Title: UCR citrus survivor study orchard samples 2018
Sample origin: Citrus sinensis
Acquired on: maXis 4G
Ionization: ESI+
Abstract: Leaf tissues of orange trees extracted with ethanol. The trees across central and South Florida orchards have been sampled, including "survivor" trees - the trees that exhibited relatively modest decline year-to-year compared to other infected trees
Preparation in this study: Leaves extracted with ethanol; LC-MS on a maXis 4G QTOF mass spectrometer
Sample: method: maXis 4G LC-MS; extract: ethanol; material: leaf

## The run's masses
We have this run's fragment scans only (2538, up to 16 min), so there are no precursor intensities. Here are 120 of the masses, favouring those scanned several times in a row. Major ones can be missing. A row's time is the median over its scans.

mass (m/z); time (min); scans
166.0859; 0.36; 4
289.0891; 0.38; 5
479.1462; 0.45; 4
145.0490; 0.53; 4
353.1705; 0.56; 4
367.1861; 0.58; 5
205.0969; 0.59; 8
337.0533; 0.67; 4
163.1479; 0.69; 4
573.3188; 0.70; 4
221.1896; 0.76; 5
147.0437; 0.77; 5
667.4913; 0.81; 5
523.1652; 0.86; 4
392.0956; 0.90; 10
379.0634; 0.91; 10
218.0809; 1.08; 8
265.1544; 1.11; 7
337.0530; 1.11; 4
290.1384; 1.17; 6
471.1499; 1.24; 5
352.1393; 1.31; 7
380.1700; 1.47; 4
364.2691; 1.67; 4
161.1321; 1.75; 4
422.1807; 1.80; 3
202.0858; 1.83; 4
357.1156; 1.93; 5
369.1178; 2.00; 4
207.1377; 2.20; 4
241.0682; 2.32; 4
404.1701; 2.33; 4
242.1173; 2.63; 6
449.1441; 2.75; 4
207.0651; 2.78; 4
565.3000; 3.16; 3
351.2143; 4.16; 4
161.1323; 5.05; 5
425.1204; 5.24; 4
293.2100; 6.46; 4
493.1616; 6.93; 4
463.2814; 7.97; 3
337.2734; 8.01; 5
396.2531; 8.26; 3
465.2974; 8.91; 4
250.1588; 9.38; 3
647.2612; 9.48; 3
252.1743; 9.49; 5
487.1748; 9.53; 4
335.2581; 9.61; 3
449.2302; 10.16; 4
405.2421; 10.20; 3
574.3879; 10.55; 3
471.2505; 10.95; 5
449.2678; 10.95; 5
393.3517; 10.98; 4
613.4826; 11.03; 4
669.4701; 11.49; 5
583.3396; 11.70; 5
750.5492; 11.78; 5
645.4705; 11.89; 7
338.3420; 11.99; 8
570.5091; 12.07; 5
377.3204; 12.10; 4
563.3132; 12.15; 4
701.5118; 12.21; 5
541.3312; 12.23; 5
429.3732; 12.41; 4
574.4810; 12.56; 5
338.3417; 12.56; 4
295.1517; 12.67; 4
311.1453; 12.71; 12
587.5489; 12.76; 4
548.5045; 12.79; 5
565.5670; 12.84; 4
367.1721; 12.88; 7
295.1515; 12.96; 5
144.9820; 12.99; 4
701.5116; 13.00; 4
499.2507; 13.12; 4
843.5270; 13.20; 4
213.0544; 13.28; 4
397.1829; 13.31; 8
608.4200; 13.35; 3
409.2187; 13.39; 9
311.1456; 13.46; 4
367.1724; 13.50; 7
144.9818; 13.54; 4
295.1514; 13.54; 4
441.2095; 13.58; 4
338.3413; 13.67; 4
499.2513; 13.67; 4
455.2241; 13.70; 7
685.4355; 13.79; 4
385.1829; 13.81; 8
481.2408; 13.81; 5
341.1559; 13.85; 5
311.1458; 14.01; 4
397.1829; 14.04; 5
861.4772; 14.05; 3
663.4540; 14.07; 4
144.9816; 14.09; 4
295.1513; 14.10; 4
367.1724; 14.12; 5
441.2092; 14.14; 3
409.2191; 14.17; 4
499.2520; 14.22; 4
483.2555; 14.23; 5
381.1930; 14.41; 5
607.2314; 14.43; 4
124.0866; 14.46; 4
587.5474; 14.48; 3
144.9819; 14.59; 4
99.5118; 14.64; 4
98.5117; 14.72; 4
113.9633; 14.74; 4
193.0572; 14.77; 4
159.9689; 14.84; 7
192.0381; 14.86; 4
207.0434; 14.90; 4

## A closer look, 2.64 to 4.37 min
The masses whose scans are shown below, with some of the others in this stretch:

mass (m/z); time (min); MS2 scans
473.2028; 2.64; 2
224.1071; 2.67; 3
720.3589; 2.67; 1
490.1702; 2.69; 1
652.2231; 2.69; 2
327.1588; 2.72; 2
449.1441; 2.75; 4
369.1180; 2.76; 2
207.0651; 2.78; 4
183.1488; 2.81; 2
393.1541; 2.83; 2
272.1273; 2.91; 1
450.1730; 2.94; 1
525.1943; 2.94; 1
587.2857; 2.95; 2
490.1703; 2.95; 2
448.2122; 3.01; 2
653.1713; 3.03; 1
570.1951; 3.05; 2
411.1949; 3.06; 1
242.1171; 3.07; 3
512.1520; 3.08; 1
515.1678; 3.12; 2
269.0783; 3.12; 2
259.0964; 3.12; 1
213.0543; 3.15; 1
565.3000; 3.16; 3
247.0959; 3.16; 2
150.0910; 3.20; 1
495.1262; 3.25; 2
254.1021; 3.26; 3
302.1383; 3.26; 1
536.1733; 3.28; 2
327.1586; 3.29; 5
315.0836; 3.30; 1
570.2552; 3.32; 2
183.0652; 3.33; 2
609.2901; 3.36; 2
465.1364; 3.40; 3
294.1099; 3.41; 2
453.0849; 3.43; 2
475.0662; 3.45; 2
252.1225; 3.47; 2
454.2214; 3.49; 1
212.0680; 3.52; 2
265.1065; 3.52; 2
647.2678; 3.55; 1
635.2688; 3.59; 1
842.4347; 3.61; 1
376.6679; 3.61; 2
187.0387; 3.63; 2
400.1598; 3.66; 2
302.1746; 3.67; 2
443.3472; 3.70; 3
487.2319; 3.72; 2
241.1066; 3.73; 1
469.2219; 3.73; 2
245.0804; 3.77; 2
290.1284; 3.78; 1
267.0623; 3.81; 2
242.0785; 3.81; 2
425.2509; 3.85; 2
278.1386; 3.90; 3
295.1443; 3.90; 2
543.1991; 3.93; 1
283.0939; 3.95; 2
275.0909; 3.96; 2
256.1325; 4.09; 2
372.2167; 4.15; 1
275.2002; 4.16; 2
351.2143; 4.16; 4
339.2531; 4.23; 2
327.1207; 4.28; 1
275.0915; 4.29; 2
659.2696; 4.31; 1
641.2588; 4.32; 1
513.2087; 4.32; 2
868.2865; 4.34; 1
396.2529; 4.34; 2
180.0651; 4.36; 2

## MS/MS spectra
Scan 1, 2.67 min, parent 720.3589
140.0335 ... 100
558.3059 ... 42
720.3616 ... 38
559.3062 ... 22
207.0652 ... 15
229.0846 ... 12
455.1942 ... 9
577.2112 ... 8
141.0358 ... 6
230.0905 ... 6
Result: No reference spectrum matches. Formula candidates: C32H59NNaO13S+ 0.14. Losses from the precursor: C6H10O5 to 558.3059. By mass alone: 140.0335 C6H6NO3+.

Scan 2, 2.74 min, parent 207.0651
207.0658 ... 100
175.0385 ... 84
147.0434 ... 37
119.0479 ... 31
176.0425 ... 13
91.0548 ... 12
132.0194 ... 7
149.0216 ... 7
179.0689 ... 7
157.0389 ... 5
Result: Ion formula C11H11O4+; adduct and structure open. Class: Cinnamic acids and derivatives.

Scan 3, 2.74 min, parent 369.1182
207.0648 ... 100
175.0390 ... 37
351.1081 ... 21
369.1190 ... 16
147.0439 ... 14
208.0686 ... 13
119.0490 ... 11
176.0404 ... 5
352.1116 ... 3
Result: Peaks explained: 207.0648 C11H11O4+, 175.0390 C10H7O3+, 147.0439 C9H7O2+. Ion formula C17H21O9+; adduct and structure open. Class: Cinnamic acids and derivatives.

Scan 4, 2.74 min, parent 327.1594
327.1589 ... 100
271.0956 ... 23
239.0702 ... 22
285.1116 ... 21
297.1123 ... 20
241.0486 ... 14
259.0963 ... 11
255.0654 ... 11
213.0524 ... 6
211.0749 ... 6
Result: Assigned product ions: 285.1116 C17H17O4+, 271.0956 C16H15O4+, 241.0486 C14H9O4+, 239.0702 C15H11O3+. C20H23O4+; most likely C20H22O4 as [M+H]+. No structure assigned.
Possible structures for C20H22O4 [M+H]+ (probability): Dentatin, C=CC(C)(C)c1c2c(c(OC)c3ccc(=O)oc13)C=CC(C)(C)O2 (0.29); C=CC(C)(C)c1c(OC)c2c(c3ccc(=O)oc13)OC(C)(C)C=C2 (0.17); not listed (0.54)

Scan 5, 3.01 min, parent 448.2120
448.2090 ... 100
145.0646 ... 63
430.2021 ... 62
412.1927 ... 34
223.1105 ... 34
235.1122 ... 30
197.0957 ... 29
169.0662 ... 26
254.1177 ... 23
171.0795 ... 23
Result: Ion formula probably C24H31FNO6+.

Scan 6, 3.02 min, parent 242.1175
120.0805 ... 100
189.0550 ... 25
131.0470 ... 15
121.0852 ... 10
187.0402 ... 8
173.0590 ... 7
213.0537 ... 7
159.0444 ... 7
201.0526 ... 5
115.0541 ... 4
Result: Assigned product ions: 173.0590 C11H9O2+, 120.0805 C8H10N+, 115.0541 C9H7+. C15H16NO2+; most likely C15H15NO2 as [M+H]+. No structure assigned. Class: Benzene and substituted derivatives.

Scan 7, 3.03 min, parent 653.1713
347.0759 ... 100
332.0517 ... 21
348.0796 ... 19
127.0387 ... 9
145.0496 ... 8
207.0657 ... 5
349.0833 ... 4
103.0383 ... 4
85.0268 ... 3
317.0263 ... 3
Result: Assigned product ions: 347.0759 C17H15O8+, 127.0387 C6H7O3+. Ion formula C29H33O17+; adduct and structure open.

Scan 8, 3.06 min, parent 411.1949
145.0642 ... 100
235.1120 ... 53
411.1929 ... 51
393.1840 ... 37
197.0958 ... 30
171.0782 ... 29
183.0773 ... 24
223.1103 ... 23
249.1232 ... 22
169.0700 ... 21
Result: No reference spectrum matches. Formula: undetermined. Losses from the precursor: H2O to 393.1840.

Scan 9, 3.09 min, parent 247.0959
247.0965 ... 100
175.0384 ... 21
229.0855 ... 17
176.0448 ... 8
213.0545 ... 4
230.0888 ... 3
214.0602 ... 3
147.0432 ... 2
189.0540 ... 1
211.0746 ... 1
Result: Marmesin, C14H14O4, [M+H]+, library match (level 2). SMILES c12cc3c(cc1ccc(=O)o2)CC(C(C)(C)O)O3. Compound class: Coumarins and derivatives.

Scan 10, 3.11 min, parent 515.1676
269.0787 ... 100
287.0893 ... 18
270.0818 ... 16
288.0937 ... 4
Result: Elutes with scan 9, and together they fit one molecule, C14H14O4, as [M+H]+ there and [2M+Na]+ here. So this ion is probably C28H28NaO8+.

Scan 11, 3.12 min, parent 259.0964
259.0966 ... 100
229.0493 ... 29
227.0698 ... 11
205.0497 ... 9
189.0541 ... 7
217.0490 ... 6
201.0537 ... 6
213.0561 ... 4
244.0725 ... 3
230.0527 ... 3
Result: Ion formula C15H15O4+; adduct and structure open. Class: Coumarins and derivatives.

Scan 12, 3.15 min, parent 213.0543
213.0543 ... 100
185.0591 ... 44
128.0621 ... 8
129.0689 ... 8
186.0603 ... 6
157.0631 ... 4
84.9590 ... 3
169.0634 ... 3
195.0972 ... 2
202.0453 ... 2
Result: Fragment formulas: 185.0591 C12H9O2+, 169.0634 C12H9O+, 129.0689 C10H9+. Ion formula C13H9O3+; adduct and structure open. May be an in-source fragment.

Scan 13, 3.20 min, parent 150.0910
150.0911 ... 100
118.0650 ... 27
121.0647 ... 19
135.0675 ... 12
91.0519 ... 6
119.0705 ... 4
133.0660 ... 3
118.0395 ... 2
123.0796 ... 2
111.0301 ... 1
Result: Assigned product ions: 123.0796 C8H11O+, 121.0647 C8H9O+, 118.0650 C8H8N+. Ion formula C9H12NO+; adduct and structure open.

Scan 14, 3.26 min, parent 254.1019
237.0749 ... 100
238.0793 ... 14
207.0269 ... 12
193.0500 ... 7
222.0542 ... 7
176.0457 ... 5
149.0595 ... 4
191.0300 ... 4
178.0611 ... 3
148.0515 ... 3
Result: C12H16NO5+; most likely C12H12O5 as [M+NH4]+. No structure assigned. Class: Coumarins and derivatives.

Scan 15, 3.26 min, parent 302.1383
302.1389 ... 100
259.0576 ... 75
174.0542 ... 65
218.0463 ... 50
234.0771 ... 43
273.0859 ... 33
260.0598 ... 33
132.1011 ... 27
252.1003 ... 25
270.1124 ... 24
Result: Ion formula probably C17H20NO4+.

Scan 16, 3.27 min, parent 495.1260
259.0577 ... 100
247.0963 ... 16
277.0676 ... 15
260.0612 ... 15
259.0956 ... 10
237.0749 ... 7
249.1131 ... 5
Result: Elutes with scan 14, and the two masses fit one molecule, C12H12O5, as [M+NH4]+ there and [2M+Na]+ here. That would make the ion C24H24NaO10+.

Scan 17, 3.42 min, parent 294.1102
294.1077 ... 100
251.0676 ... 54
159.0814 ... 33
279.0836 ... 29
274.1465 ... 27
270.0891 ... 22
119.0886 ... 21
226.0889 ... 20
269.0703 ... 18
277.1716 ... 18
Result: Ion formula probably C16H17NNaO3+. This scan alone may not settle the call.

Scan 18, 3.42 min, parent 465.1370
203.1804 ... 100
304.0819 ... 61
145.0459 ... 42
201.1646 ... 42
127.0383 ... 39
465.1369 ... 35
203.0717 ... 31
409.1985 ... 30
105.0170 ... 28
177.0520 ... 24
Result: Ion formula probably C20H26NaO11+. This scan alone may not settle the call.

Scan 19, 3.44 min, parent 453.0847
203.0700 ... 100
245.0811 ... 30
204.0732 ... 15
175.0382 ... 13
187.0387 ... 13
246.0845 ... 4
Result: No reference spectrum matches. Formula: undetermined.

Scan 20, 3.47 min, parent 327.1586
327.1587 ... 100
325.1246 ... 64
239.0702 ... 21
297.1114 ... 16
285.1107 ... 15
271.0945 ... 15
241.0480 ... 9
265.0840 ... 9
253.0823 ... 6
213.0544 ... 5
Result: C20H23O4+; most likely C20H22O4 as [M+H]+. No structure assigned.
Possible structures for C20H22O4 [M+H]+ (probability): Dentatin, C=CC(C)(C)c1c2c(c(OC)c3ccc(=O)oc13)C=CC(C)(C)O2 (0.28); C=CC(C)(C)c1c(OC)c2c(c3ccc(=O)oc13)OC(C)(C)C=C2 (0.17); not listed (0.55)

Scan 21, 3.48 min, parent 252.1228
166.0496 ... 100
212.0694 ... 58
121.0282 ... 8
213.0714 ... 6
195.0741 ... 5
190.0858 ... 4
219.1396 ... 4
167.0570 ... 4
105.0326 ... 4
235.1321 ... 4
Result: C13H18NO4+; most likely C13H17NO4 as [M+H]+. No structure assigned.
Possible structures for C13H17NO4 [M+H]+ (probability): Cladosporiumin K, CC(C)=C1NC(=O)C2=C1OC(CC(C)O)CC2=O (0.14); Cladosporiumin E, CC(C)=C1NC(=O)C(C(=O)C=CCC(C)O)=C1O (0.05); not listed (0.81)

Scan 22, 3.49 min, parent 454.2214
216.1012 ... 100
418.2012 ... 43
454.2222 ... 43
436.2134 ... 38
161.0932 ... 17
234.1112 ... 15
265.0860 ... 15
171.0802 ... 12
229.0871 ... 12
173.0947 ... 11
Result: Ion formula probably C26H32NO6+.

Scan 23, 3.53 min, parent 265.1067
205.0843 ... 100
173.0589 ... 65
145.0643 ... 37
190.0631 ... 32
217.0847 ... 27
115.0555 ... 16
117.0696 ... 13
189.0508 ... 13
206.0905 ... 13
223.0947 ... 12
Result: Ion formula C14H17O5+; adduct and structure open. This scan alone may not settle the call.

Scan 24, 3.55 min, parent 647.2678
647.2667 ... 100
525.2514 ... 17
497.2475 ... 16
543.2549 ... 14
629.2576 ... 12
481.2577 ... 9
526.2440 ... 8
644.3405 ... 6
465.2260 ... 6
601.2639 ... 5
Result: Peaks explained: 629.2576 C34H40ClF2N2O5+, 465.2260 C28H33O6+. Formula only (level 4): C34H41ClF2N2O6, [M+H]+.

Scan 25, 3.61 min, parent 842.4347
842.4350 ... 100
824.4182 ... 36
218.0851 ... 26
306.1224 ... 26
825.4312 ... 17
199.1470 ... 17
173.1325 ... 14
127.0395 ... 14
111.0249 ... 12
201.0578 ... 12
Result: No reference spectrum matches. Formula: undetermined. By mass alone: 173.1325 C13H17+.

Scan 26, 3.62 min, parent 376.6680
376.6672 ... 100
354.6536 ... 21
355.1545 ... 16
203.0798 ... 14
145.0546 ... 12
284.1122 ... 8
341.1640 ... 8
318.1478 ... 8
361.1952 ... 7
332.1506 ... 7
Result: Likely inorganic or metal-containing ion. This scan alone may not settle the call.

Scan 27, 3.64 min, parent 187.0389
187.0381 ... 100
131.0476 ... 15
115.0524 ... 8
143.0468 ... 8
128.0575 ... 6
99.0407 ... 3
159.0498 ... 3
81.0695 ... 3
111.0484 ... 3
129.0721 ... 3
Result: [M+H]+ of C11H6O3; a weak lead is Psoralen, O=c1ccc2cc3ccoc3cc2o1 or something close to it.

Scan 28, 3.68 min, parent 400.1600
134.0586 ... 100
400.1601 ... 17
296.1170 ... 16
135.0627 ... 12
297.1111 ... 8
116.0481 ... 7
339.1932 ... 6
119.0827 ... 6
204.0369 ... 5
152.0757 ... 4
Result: Ion formula probably C18H26NO9+. This scan alone may not settle the call.

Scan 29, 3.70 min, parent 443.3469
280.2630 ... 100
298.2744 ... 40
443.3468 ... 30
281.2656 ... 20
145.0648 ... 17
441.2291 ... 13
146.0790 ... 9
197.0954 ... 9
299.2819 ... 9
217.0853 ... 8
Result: Peaks explained: 280.2630 C18H34NO+, 197.0954 C14H13O+, 145.0648 C10H9O+. Ion formula probably C24H47N2O5+.
Possible structures for C24H46N2O5 [M+H]+ (probability): CCC1CCCC(C)CCC(OC2OC(C)C(O)C(N)C2O)C(CC)CCCNC1=O (0.38); CCC1CCCC(CC)C(=O)NCCCC(C)C(OC2OC(C)C(O)C(N)C2O)CC1 (0.07); not listed (0.55)

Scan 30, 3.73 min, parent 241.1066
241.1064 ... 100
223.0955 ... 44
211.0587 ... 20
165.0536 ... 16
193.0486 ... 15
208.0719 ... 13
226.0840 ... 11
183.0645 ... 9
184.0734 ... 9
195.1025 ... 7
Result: Fragments: 223.0955 C12H15O4+, 211.0587 C10H11O5+. C12H17O5+; most likely C12H16O5 as [M+H]+. No structure assigned. Class: Organooxygen compounds.
Possible structures for C12H16O5 [M+H]+ (probability): 2',3',4',6'-Tetramethoxyacetophenone, COc1cc(OC)c(C(C)=O)c(OC)c1OC (0.17); not listed (0.83)

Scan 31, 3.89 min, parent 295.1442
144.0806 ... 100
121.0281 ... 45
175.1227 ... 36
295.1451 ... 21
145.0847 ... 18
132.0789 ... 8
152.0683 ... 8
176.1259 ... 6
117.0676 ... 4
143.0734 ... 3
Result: Fragments: 175.1227 C11H15N2+, 144.0806 C10H10N+, 121.0281 C7H5O2+. C18H19N2O2+; most likely C18H18N2O2 as [M+H]+. No structure assigned.
Possible structures for C18H18N2O2 [M+H]+ (probability): CN(CCc1c[nH]c2ccccc12)C(=O)c1ccccc1O (in silico) (0.16); not listed (0.84)

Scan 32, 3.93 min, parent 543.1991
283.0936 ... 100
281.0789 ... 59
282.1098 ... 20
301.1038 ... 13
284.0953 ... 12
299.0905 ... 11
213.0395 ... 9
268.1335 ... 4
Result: Ion formula C30H32NaO8+; adduct and structure open.

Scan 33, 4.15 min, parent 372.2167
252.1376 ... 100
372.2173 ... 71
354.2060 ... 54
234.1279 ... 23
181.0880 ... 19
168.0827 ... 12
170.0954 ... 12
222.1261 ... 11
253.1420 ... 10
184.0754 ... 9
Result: Assigned product ions: 354.2060 C22H28NO3+, 252.1376 C17H18NO+, 222.1261 C16H16N+, 184.0754 C12H10NO+, 170.0954 C12H12N+. Ion formula C22H30NO4+; adduct and structure open.

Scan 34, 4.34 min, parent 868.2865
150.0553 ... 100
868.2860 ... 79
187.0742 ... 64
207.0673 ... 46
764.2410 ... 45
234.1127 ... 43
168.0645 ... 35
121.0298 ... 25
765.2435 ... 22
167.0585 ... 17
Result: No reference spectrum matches. Formula: undetermined.

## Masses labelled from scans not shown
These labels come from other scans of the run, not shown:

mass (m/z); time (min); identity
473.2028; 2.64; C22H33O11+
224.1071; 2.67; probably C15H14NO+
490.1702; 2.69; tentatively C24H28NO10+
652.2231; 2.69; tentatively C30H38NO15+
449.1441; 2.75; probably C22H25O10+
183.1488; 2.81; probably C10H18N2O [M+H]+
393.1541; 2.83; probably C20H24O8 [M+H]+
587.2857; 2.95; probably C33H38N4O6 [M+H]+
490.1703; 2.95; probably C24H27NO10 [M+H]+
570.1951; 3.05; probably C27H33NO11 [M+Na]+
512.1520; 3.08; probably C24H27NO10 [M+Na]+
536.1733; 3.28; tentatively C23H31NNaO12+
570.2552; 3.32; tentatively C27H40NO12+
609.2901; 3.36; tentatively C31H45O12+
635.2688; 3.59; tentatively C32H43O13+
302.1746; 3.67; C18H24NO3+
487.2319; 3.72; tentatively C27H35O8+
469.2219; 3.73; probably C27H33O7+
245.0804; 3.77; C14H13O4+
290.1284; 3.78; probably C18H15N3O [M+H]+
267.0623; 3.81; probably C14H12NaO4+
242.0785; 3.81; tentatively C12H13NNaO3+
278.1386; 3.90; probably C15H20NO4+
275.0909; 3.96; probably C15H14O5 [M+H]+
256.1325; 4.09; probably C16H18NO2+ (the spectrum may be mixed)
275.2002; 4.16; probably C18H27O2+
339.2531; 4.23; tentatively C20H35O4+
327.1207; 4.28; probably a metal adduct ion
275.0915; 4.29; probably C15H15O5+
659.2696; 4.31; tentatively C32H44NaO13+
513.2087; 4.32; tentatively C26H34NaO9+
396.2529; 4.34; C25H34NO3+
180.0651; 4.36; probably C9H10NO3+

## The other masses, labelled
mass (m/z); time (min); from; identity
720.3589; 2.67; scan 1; not assigned
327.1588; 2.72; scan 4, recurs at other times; probably C20H22O4 [M+H]+ (perhaps background, or a peak's tail)
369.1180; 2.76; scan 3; C17H21O9+
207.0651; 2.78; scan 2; C11H11O4+
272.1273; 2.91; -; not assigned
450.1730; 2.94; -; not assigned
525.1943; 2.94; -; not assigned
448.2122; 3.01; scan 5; tentatively C24H31FNO6+
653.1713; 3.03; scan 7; C29H33O17+
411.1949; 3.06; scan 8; not assigned
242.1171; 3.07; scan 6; probably C15H15NO2 [M+H]+
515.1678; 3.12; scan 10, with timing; probably [2M+Na]+ of the molecule that gives 247.0959 (putatively Marmesin)
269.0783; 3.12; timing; probably [M+Na]+ of the molecule that gives 247.0959 (putatively Marmesin)
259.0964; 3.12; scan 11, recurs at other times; C15H15O4+ (perhaps background, or a peak's tail)
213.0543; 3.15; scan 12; C13H9O3+
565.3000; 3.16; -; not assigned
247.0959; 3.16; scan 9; putatively Marmesin, C14H14O4 [M+H]+
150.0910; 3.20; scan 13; C9H12NO+
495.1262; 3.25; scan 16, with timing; probably [2M+Na]+ of the molecule that gives 254.1021 (C12H12O5)
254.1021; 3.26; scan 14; probably C12H12O5 [M+NH4]+
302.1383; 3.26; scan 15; tentatively C17H20NO4+
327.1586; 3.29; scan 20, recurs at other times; probably C20H22O4 [M+H]+ (perhaps background, or a peak's tail)
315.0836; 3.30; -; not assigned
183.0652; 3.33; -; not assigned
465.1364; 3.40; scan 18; tentatively C20H26NaO11+
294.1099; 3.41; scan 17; tentatively C16H17NNaO3+
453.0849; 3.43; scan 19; not assigned
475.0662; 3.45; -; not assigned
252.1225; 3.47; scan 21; probably C13H17NO4 [M+H]+
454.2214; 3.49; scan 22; tentatively C26H32NO6+
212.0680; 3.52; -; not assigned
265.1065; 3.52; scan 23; probably C14H17O5+
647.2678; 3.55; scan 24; probably C34H41ClF2N2O6 [M+H]+
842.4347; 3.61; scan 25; not assigned
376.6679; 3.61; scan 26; probably an inorganic or metal-containing ion
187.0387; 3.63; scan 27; tentatively Psoralen or an isomer, C11H6O3 [M+H]+
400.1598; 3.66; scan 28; tentatively C18H26NO9+
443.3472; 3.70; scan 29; tentatively C24H47N2O5+
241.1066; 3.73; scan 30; probably C12H16O5 [M+H]+
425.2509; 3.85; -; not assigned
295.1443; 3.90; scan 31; probably C18H18N2O2 [M+H]+
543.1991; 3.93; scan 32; C30H32NaO8+
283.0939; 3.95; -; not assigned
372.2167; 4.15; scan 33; C22H30NO4+
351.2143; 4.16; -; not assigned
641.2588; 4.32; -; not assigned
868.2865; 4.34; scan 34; not assigned

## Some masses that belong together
- At 3.16 min, 3 masses probably come from one molecule, putatively Marmesin (C14H14O4): 247.0959 [M+H]+, 269.0783 [M+Na]+ and 515.1678 [2M+Na]+.
- At 3.26 min, 2 masses probably come from one molecule, C12H12O5: 254.1021 [M+NH4]+ and 495.1262 [2M+Na]+.